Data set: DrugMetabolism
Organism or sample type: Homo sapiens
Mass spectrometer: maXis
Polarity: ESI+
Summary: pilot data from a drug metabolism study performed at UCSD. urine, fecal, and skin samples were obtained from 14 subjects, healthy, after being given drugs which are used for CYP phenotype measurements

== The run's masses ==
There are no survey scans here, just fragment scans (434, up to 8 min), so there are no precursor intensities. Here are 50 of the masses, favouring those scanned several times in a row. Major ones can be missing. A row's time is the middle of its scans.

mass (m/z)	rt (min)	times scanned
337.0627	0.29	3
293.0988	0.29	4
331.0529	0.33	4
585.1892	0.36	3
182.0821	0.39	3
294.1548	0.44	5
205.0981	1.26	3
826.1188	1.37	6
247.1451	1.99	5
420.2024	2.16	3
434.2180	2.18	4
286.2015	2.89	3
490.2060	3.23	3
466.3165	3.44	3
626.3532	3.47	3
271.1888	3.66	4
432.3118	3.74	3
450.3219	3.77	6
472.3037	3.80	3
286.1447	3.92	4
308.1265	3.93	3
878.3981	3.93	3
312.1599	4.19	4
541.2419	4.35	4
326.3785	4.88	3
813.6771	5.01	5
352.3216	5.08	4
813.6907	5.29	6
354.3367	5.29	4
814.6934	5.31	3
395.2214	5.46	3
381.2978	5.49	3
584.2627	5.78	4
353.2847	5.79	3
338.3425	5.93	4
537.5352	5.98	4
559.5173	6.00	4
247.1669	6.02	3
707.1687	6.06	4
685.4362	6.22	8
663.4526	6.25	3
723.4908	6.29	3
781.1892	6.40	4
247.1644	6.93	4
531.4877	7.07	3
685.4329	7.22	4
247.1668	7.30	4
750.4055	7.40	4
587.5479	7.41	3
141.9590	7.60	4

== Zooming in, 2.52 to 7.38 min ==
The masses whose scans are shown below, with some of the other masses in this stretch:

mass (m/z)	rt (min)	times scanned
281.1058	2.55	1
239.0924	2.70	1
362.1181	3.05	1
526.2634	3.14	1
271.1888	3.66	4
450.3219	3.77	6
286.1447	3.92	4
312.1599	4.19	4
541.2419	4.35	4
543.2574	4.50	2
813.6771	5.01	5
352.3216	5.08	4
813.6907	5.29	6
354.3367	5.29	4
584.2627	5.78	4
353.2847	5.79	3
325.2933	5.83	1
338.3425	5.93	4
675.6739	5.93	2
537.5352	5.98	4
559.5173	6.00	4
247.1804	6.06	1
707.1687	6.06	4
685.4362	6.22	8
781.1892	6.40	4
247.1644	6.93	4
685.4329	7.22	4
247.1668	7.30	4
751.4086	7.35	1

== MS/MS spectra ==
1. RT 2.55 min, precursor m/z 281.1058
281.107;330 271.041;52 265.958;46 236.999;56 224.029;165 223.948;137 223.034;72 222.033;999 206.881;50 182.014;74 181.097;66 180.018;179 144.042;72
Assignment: Best ion formula, uncertain: C14H18ClN2O2+. (p = 0.80).
Assigned peaks: m/z 144.042 C9H6NO+ | m/z 180.018 C9H7ClNO+ | m/z 222.033 C11H9ClNO2+ (loss of C3H9N) | m/z 281.107 precursor

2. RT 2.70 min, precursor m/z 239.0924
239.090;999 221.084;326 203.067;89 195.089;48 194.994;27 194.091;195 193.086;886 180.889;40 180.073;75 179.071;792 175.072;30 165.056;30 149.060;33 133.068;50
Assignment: C12H15O5+; most likely C12H14O5 as [M+H]+. No structure assigned. A better scan would help confirm this. (p = 0.91).
Assigned peaks: m/z 179.071 C10H11O3+ (loss of C2H4O2) | m/z 193.086 C11H13O3+ (loss of CH2O2) | m/z 239.090 precursor
Possible structures for C12H14O5 [M+H]+ (probability): 3-carboxy-4-methyl-5-propylene-2-furanpropanoic acid, CC=Cc1oc(CCC(=O)O)c(C(=O)O)c1C: 0.32 | 3,4-dimethyl-5-carboxyethyl-2-furanacrylic acid, Cc1c(C=CC(=O)O)oc(CCC(=O)O)c1C: 0.13 | CC1=CC(=O)C(CC(=O)O)(CC(=O)O)C(C)=C1: 0.03 | CC1=CC=C(C)C(CC(=O)O)(CC(=O)O)C1=O: 0.03 | not listed: 0.49

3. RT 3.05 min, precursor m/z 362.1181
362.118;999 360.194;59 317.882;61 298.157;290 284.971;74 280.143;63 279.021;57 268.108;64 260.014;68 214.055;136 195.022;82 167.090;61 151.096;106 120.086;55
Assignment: [M+H]+ of C17H19N3O4S; best candidate, uncertain: Omeprazole sulfone, COc1ccc2nc(S(=O)(=O)Cc3ncc(C)c(OC)c3C)[nH]c2c1. A better scan would help confirm this. (p = 0.52).
Assigned peaks: m/z 260.014 C11H6N3O3S+ | m/z 280.143 C17H18N3O+ (loss of H2O3S) | m/z 298.157 C17H20N3O2+ (loss of O2S) | m/z 362.118 precursor
Possible structures for C17H19N3O4S [M+H]+ (probability): Omeprazole sulfone, COc1ccc2nc(S(=O)(=O)Cc3ncc(C)c(OC)c3C)[nH]c2c1: 0.52 | 5-hydroxyomeprazole, COc1ccc2nc([S+]([O-])Cc3ncc(CO)c(OC)c3C)[nH]c2c1: 0.07 | COc1c(C)cnc(CS(=O)(=O)c2nc3ccccc3n2OC)c1C: 0.04 | not listed: 0.37

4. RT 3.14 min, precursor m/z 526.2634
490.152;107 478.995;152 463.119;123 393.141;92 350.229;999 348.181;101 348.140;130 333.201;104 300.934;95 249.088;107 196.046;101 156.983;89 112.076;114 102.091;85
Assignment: Neutral losses: C6H8O6 to 350.229. Candidate ion formulas, none certain: C26H40NO10+, score 0.09. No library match.

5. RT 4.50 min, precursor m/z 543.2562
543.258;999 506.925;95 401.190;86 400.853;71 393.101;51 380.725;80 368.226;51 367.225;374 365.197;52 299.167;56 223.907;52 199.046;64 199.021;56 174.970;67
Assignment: Best ion formula, uncertain: C28H40NaO9+.

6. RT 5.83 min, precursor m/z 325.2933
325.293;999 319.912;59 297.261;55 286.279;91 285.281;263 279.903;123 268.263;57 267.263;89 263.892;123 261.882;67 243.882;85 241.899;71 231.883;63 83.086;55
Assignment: Neutral losses: C2H4 to 297.261. By mass alone: 83.086 C6H11+. No formula scored well. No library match.

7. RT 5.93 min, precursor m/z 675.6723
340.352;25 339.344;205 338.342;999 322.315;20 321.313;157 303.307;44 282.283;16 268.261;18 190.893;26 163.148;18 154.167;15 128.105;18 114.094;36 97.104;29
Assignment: A weak lead: FA 22:1 amide, C22H43NO, [2M+H]+. This ion alone may not settle the call. (p = 0.70).
Assigned peaks: m/z 321.313 C22H41O+ | m/z 338.342 C22H44NO+

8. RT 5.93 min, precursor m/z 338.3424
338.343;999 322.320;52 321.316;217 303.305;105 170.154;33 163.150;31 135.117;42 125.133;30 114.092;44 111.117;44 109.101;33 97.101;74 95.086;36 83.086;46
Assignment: Comes out with scan 7, and together they fit one molecule, C22H43NO, as [2M+H]+ there and [M+H]+ here. FA 22:1 amide, C22H43NO, [M+H]+ (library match). Double-bond position and branching are not determined.
Assigned peaks: m/z 83.086 C6H11+ | m/z 95.086 C7H11+ | m/z 97.101 C7H13+ | m/z 109.101 C8H13+ | m/z 111.117 C8H15+ | m/z 114.092 C6H12NO+ | m/z 125.133 C9H17+ | m/z 135.117 C10H15+ | m/z 170.154 C10H20NO+ | m/z 303.305 C22H39+ (loss of H2O + NH3) | m/z 321.316 C22H41O+ (loss of NH3) | m/z 338.343 precursor

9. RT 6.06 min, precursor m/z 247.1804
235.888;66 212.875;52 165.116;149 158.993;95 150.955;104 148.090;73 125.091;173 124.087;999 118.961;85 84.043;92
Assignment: Candidate ion formulas, none certain: C15H23N2O+, score 0.33. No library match.

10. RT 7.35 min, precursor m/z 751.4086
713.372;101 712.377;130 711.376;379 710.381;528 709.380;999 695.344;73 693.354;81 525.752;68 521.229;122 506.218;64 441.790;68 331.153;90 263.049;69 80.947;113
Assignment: Candidate ion formulas, none certain: C45H59N4O2S2+, score 0.16. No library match.

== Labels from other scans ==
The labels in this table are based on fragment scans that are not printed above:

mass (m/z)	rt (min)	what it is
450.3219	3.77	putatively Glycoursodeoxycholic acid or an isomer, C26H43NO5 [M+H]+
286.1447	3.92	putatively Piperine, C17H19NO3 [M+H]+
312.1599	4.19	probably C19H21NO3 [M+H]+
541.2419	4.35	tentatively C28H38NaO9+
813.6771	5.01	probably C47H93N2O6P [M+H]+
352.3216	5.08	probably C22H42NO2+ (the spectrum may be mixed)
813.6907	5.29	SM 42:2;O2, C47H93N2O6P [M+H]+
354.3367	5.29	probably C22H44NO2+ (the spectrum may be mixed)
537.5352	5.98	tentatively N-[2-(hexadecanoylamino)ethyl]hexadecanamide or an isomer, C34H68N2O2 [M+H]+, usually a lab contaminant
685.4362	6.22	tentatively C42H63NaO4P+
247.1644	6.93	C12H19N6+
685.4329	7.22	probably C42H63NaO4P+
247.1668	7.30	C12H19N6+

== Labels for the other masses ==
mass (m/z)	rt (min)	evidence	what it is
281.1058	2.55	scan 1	tentatively C14H18ClN2O2+
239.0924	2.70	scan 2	probably C12H14O5 [M+H]+
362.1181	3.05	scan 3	tentatively Omeprazole sulfone, C17H19N3O4S [M+H]+
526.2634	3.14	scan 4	unassigned
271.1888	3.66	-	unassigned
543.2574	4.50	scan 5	tentatively C28H40NaO9+
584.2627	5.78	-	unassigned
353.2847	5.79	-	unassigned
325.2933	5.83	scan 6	unassigned
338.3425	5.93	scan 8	putatively FA 22:1 amide, C22H43NO [M+H]+, usually a lab contaminant
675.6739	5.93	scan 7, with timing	probably [2M+H]+ of the molecule that gives 338.3425 (putatively FA 22:1 amide), usually a lab contaminant
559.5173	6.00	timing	probably [M+Na]+ of the molecule that gives 537.5352 (tentatively N-[2-(hexadecanoylamino)ethyl]hexadecanamide or an isomer), usually a lab contaminant
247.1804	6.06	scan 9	unassigned
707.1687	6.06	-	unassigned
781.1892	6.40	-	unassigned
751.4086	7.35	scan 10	unassigned

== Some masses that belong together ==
- At 5.93 min, 2 masses probably come from one molecule, putatively FA 22:1 amide (C22H43NO), usually a lab contaminant: 338.3425 [M+H]+ and 675.6739 [2M+H]+.
- At 5.98 min, 2 masses probably come from one molecule, tentatively N-[2-(hexadecanoylamino)ethyl]hexadecanamide or an isomer (C34H68N2O2), usually a lab contaminant: 537.5352 [M+H]+ and 559.5173 [M+Na]+.